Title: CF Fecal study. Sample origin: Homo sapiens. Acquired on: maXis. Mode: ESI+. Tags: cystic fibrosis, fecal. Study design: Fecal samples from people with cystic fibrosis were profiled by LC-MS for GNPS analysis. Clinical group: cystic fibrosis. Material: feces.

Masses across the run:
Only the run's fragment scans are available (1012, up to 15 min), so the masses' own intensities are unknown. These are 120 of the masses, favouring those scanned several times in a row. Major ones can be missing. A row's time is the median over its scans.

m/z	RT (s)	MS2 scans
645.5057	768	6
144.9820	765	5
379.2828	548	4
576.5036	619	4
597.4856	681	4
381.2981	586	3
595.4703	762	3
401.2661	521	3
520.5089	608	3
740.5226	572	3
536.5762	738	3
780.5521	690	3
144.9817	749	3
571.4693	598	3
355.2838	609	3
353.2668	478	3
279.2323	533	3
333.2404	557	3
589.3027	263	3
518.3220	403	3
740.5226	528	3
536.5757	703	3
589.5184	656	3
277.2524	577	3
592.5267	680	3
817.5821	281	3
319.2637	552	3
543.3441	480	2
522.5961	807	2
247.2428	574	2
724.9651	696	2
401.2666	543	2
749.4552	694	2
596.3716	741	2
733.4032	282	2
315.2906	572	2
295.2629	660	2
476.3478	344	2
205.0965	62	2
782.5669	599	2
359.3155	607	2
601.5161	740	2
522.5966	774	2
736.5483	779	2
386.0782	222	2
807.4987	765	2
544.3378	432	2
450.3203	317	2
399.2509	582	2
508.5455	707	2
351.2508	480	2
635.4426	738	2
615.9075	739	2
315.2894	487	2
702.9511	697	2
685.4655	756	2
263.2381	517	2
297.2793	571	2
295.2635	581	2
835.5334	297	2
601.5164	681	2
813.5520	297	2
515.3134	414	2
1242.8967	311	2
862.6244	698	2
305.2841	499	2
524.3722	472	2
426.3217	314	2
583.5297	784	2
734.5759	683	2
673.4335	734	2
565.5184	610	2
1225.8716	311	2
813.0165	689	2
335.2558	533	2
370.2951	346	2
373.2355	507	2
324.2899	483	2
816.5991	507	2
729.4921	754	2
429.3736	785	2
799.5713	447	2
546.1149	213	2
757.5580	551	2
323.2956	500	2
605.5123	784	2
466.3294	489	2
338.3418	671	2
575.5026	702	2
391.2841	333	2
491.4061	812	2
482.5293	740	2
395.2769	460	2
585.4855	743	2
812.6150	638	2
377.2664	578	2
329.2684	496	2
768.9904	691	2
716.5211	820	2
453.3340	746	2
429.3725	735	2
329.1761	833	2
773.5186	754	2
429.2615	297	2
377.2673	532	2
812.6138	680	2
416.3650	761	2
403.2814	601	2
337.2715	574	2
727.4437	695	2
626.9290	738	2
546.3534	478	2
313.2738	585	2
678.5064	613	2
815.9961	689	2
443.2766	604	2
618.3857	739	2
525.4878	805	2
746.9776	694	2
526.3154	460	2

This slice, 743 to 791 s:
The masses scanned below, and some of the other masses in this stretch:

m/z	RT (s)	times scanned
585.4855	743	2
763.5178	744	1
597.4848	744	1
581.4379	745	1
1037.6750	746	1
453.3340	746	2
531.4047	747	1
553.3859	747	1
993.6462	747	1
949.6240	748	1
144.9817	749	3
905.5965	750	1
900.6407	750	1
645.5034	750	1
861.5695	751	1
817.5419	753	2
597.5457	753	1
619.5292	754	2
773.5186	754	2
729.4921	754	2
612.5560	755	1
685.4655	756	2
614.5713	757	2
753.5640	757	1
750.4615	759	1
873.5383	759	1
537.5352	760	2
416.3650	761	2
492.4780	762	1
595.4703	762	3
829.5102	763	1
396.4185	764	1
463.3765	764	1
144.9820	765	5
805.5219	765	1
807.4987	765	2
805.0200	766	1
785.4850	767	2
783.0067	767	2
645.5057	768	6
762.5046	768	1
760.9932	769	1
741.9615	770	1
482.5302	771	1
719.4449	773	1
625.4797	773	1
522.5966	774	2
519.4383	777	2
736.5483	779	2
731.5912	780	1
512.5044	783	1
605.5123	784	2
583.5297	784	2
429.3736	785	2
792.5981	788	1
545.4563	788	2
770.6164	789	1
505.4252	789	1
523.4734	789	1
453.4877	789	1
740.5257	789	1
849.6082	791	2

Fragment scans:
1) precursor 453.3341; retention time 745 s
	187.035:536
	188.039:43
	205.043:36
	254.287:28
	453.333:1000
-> Ion formula probably C28H46NaO3+.
Ranked candidates for C28H46O3 [M+Na]+:
Cc1c(O)cc2c(c1C=O)OC(C)(CCCC(C)CCCC(C)CCCC(C)C)CC2: 0.11
Cc1cc(O)c(C=O)c2c1OC(C)(CCCC(C)CCCC(C)CCCC(C)C)CC2: 0.10
CC(=O)c1c(O)ccc2c1OC(C)(CCCC(C)CCCC(C)CCCC(C)C)CC2: 0.06
CC(=O)c1cc2c(cc1O)OC(C)(CCCC(C)CCCC(C)CCCC(C)C)CC2: 0.04
something else: 0.69
Annotated peaks:
187.035 C9H8NaO3+
453.333 precursor

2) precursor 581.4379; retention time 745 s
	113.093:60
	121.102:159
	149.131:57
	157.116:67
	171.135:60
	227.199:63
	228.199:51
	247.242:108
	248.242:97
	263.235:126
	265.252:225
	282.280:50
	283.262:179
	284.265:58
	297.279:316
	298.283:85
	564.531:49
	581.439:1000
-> No annotation.

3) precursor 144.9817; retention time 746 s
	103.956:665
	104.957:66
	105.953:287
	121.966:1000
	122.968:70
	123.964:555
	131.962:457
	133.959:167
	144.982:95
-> Likely inorganic or metal-containing ion.

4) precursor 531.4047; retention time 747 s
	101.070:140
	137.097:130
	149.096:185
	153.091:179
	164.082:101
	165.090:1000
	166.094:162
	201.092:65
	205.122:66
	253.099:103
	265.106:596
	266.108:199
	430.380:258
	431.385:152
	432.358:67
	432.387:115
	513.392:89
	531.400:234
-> Tentative: vitamin e succinate (C33H54O5, [M+H]+), Cc1c(C)c2c(c(C)c1OC(=O)CCC(=O)O)CCC(C)(CCCC(C)CCCC(C)CCCC(C)C)O2, or a close isomer. The spectrum does not place double bonds or branches. Class: Lipids and lipid-like molecules > Prenol lipids.
Annotated peaks:
149.096 C10H13O+
153.091 C9H13O2+
165.090 C10H13O2+
265.106 C14H17O5+
430.380 C29H50O2+•
431.385 C29H51O2+
513.392 C33H53O4+ (loss of H2O)
531.400 precursor

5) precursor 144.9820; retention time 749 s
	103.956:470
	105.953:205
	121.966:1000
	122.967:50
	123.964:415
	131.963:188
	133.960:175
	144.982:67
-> Likely inorganic or metal-containing ion.

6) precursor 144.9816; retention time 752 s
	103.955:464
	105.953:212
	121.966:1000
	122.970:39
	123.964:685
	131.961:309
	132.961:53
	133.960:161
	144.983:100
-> Likely inorganic or metal-containing ion.

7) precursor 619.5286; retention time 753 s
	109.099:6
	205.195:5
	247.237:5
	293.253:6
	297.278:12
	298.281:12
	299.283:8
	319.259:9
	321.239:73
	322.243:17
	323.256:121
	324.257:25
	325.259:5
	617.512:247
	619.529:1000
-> Ion formula probably C37H72NaO5+.

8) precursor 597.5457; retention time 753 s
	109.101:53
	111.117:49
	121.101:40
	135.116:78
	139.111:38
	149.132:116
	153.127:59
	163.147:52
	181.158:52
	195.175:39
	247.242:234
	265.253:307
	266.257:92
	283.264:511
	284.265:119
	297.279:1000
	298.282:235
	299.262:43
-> Ion C37H73O5+, likely [M+H]+ of C37H72O5; structure open. Class: Fatty Acyls.
Ranked candidates for C37H72O5 [M+H]+:
(18-methoxy-18-oxooctadecan-7-yl) 12-hydroxyoctadecanoate, CCCCCCC(O)CCCCCCCCCCC(=O)OC(CCCCCC)CCCCCCCCCCC(=O)OC: 0.10
CCCCCCCCC(CCCCCCCCC(=O)OC)OC(=O)CCCCCCCCCCC(O)CCCCCC (in silico): 0.03
something else: 0.87
Annotated peaks:
109.101 C8H13+
111.117 C8H15+
121.101 C9H13+
135.116 C10H15+
149.132 C11H17+
153.127 C10H17O+
163.147 C12H19+
181.158 C12H21O+
247.242 C18H31+
265.253 C18H33O+
283.264 C18H35O2+
297.279 C19H37O2+

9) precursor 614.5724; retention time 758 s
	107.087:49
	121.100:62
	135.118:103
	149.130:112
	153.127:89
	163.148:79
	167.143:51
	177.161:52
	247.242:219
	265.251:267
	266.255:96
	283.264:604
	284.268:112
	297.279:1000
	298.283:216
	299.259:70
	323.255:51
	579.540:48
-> Appears at about the same time as scan 8, and together they fit one molecule, C37H72O5, as [M+H]+ there and [M+NH4]+ here. Tentatively (18-methoxy-18-oxooctadecan-7-yl) 12-hydroxyoctadecanoate, CCCCCCC(O)CCCCCCCCCCC(=O)OC(CCCCCC)CCCCCCCCCCC(=O)OC or a related isomer (C37H72O5, [M+NH4]+). Class: Fatty Acyls.
Ranked candidates for C37H72O5 [M+NH4]+:
(18-methoxy-18-oxooctadecan-7-yl) 12-hydroxyoctadecanoate, CCCCCCC(O)CCCCCCCCCCC(=O)OC(CCCCCC)CCCCCCCCCCC(=O)OC: 0.18
something else: 0.82
Annotated peaks:
121.100 C9H13+
153.127 C10H17O+
163.148 C12H19+
167.143 C11H19O+
247.242 C18H31+
265.251 C18H33O+
283.264 C18H35O2+
297.279 C19H37O2+
299.259 C18H35O3+
323.255 C20H35O3+

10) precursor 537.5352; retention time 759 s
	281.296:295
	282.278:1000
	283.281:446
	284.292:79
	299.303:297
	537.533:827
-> Tentatively N-[2-(hexadecanoylamino)ethyl]hexadecanamide, CCCCCCCCCCCCCCCC(=O)NCCNC(=O)CCCCCCCCCCCCCCC or a related isomer (C34H68N2O2, [M+H]+). Class: Fatty Acyls.
Annotated peaks:
281.296 C18H37N2+
282.278 C18H36NO+
537.533 precursor

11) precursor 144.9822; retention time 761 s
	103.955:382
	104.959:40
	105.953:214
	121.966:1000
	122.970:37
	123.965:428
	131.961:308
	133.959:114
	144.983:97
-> Likely inorganic or metal-containing ion.

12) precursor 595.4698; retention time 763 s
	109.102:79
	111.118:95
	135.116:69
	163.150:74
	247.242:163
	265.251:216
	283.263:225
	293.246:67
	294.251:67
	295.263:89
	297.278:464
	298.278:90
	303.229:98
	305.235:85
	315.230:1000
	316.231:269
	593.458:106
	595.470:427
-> Low-mass fragments fit 135.116 C10H15+.

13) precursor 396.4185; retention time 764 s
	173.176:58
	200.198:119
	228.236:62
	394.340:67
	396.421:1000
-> Ion formula probably C26H54NO+.

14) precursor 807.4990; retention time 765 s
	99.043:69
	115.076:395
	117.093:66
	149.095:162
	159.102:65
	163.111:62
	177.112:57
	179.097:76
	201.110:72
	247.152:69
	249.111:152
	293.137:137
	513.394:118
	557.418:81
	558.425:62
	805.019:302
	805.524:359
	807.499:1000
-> Low-mass fragments fit 159.102 C8H15O3+, 115.076 C6H11O2+.

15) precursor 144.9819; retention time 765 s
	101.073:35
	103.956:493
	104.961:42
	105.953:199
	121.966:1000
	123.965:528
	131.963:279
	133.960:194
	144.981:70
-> Likely inorganic or metal-containing ion.

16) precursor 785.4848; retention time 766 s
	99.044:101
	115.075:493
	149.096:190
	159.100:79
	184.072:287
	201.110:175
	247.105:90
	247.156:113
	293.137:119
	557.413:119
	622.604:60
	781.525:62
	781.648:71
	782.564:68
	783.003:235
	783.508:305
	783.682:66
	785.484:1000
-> Low-mass fragments fit 149.096 C10H13O+, 115.075 C6H11O2+.

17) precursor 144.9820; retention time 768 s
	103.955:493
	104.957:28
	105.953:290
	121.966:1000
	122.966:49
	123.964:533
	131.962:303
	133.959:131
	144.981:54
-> Likely inorganic or metal-containing ion.

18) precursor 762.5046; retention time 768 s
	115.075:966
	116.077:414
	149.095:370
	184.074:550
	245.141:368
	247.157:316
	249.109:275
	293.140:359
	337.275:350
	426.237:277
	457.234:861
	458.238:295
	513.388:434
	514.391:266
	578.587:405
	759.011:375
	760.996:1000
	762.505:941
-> Precursor ion composition C43H73NO8P+; no structure assigned.
Annotated peaks:
115.075 C6H11O2+
149.095 C10H13O+
184.074 C5H15NO4P+
245.141 C15H19NO2+•
247.157 C15H21NO2+•
337.275 C21H37O3+
426.237 C22H37NO5P+
457.234 C23H38O7P+
513.388 C26H58O7P+
514.391 C32H52NO4+
762.505 precursor

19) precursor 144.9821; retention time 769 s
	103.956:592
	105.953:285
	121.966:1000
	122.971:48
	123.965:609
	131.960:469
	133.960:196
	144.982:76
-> Likely inorganic or metal-containing ion.

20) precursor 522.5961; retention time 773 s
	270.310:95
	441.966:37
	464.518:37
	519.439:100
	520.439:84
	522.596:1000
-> Composition C36H76N+; not identified further. This scan alone may not settle the call.

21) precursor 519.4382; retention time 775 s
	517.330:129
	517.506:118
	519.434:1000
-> Ion formula probably C31H60NaO4+. Another ion of the same compound would help confirm this.

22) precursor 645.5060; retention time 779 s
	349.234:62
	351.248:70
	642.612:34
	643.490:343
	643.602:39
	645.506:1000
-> Ranked ion formulas (unconfirmed): C35H69N2O8+ 0.16.

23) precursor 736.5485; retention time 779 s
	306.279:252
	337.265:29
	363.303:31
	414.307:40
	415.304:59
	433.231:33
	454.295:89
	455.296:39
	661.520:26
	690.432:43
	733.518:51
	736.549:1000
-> Ion formula probably C44H75NNaO6+.
Ranked candidates for C44H75NO6 [M+Na]+:
CCCCCCCCC=CCCCCCCCC(=O)OC1CCC2(C)C(CCC3C2CC(O)C2(C)C(C(C)CCC(=O)NCC(=O)O)CCC32)C1 (in silico): 0.12
something else: 0.88
Annotated peaks:
306.279 C20H36NO+
414.307 C25H43NaO3+•
454.295 C28H40NO4+
661.520 C44H69O4+
736.549 precursor

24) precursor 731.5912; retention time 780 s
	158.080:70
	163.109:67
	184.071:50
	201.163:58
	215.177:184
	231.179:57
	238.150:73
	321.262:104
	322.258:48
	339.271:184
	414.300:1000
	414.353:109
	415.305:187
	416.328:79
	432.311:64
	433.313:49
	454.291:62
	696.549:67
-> Ion C44H79N2O6+, likely [M+NH4]+ of C44H75NO6; structure open. Class: Steroids and steroid derivatives.
Ranked candidates for C44H75NO6 [M+NH4]+:
CCCCCCCCC=CCCCCCCCC(=O)OC1CCC2(C)C(CCC3C2CC(O)C2(C)C(C(C)CCC(=O)NCC(=O)O)CCC32)C1 (in silico): 0.05
CCCCCCCCC=CCCCCCCCC(=O)OC1CCC2(C)C(C1)CC(O)C1C2CCC2(C)C(C(C)CCC(=O)NCC(=O)O)CCC12 (in silico): 0.05
something else: 0.90
Annotated peaks:
158.080 C7H12NO3+
201.163 C15H21+
321.262 C17H37O5+
322.258 C16H36NO5+
414.300 C26H40NO3+
432.311 C26H42NO4+

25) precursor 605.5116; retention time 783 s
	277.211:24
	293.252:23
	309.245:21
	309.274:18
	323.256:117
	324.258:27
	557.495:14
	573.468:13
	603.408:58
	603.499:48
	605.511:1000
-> Composition C36H70NaO5+; not identified further. Another ion of the same compound would help confirm this.

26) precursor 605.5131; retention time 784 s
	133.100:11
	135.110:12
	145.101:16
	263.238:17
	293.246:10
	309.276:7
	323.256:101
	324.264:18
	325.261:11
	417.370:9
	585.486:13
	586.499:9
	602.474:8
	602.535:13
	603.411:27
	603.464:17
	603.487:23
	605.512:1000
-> Ion C36H70NaO5+, likely [M+Na]+ of C36H70O5; structure open. Class: Fatty Acyls. Another ion of the same compound would help confirm this.
Annotated peaks:
133.100 C10H13+
145.101 C11H13+
417.370 C26H50NaO2+
605.512 precursor

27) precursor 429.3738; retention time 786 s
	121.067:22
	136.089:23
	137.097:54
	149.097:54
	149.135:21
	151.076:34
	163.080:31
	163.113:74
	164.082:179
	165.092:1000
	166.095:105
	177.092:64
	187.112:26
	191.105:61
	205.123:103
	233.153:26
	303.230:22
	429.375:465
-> Composition C29H49O2+; not identified further. This scan alone may not settle the call.

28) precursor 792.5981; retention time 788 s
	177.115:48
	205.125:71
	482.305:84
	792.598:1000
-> Likely the lipid HexCer 38:2;O3 (C44H83NO9, [M+Na]+). Another ion of the same compound would help confirm this.
Annotated peaks:
482.305 C24H45NNaO7+
792.598 precursor

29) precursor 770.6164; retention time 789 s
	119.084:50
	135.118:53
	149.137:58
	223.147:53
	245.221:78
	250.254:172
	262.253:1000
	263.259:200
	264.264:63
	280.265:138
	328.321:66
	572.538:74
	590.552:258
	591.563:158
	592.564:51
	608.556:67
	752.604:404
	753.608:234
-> Elutes with scan 28, and the two masses fit one molecule, C44H83NO9, as [M+Na]+ there and [M+H]+ here. The ion is then C44H84NO9+.
Annotated peaks:
119.084 C9H11+
223.147 C17H19+
250.254 C17H32N+
262.253 C18H32N+
328.321 C20H42NO2+
572.538 C38H70NO2+
590.552 C38H72NO3+
752.604 C44H82NO8+ (loss of H2O)
753.608 C44H83NO8+•

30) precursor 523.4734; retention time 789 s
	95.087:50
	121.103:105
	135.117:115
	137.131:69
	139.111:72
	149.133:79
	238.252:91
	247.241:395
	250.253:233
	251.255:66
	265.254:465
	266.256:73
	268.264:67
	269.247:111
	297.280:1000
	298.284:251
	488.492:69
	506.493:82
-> Ion formula probably C33H63O4+. Class: Fatty Acyls.
Annotated peaks:
135.117 C10H15+
139.111 C9H15O+
247.241 C18H31+
269.247 C17H33O2+
297.280 C19H37O2+

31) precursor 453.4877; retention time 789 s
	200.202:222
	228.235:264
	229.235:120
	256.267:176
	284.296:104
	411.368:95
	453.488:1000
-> Composition C30H62NO+; not identified further. The selected precursor is its M+1 isotope peak.

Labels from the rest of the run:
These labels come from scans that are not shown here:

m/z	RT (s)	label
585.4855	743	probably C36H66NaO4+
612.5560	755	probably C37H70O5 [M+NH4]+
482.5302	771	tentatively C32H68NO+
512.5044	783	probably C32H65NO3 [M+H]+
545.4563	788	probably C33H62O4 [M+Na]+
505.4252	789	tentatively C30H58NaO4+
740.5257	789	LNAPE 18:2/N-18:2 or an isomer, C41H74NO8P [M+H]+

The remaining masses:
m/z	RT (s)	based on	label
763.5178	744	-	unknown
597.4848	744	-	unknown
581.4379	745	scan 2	unknown
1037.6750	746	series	probably a PEG-type polymer or detergent, in a series with steps of C2H4O
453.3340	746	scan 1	tentatively C28H46NaO3+
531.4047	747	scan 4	tentatively vitamin e succinate or an isomer, C33H54O5 [M+H]+
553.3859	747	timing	probably [M+Na]+ of the molecule that gives 531.4047 (tentatively vitamin e succinate or an isomer)
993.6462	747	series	probably a PEG-type polymer or detergent, in a series with steps of C2H4O
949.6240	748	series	probably a PEG-type polymer or detergent, in a series with steps of C2H4O
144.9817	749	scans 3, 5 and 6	probably an inorganic or metal-containing ion
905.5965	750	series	probably a PEG-type polymer or detergent, in a series with steps of C2H4O
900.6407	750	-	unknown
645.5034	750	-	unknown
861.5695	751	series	probably a PEG-type polymer or detergent, in a series with steps of C2H4O
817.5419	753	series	probably a PEG-type polymer or detergent, in a series with steps of C2H4O
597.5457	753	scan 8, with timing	probably [M+H]+ of the molecule that gives 614.5713 (C37H72O5)
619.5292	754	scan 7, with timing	probably [M+Na]+ of the molecule that gives 614.5713 (C37H72O5)
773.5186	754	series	probably a PEG-type polymer or detergent, in a series with steps of C2H4O
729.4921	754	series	probably a PEG-type polymer or detergent, in a series with steps of C2H4O
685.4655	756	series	probably a PEG-type polymer or detergent, in a series with steps of C2H4O
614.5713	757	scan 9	tentatively (18-methoxy-18-oxooctadecan-7-yl) 12-hydroxyoctadecanoate or an isomer, C37H72O5 [M+NH4]+
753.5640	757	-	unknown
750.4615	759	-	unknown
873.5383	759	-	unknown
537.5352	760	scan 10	tentatively N-[2-(hexadecanoylamino)ethyl]hexadecanamide or an isomer, C34H68N2O2 [M+H]+, usually a lab contaminant
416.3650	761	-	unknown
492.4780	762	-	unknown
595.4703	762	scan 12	unknown
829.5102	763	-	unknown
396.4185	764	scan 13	tentatively C26H54NO+
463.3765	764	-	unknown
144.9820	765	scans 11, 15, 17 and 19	probably an inorganic or metal-containing ion
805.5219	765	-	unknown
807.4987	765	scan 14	unknown
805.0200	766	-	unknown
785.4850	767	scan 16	unknown
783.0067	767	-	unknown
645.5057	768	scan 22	unknown
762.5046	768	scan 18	C43H73NO8P+
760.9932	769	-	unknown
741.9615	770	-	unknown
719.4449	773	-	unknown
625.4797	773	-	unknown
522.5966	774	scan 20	probably C36H76N+
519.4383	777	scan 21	tentatively C31H60NaO4+
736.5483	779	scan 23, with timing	probably [M+Na]+ of the molecule that gives 731.5912 (C44H75NO6)
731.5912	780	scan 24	probably C44H75NO6 [M+NH4]+
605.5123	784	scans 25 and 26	probably C36H70O5 [M+Na]+
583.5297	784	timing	probably [M+H]+ of the molecule that gives 605.5123 (C36H70O5)
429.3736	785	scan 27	probably C29H49O2+
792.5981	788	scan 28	likely HexCer 38:2;O3, C44H83NO9 [M+Na]+
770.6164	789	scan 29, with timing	probably [M+H]+ of the molecule that gives 792.5981 (likely HexCer 38:2;O3)
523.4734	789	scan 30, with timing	probably [M+H]+ of the molecule that gives 545.4563 (C33H62O4)
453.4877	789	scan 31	perhaps an isotope peak of C30H62NO+
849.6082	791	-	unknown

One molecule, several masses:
- At 747 s, 2 masses probably come from one molecule, tentatively vitamin e succinate or an isomer (C33H54O5): 531.4047 [M+H]+ and 553.3859 [M+Na]+.
- At 757 s, 3 masses probably come from one molecule, tentatively (18-methoxy-18-oxooctadecan-7-yl) 12-hydroxyoctadecanoate or an isomer (C37H72O5): 614.5713 [M+NH4]+, 597.5457 [M+H]+ and 619.5292 [M+Na]+.
- At 780 s, 2 masses probably come from one molecule, C44H75NO6: 731.5912 [M+NH4]+ and 736.5483 [M+Na]+.
- At 784 s, 2 masses probably come from one molecule, C36H70O5: 605.5123 [M+Na]+ and 583.5297 [M+H]+.
- At 788 s, 2 masses probably come from one molecule, likely HexCer 38:2;O3 (C44H83NO9): 792.5981 [M+Na]+ and 770.6164 [M+H]+.
- At 788 s, 2 masses probably come from one molecule, C33H62O4: 545.4563 [M+Na]+ and 523.4734 [M+H]+.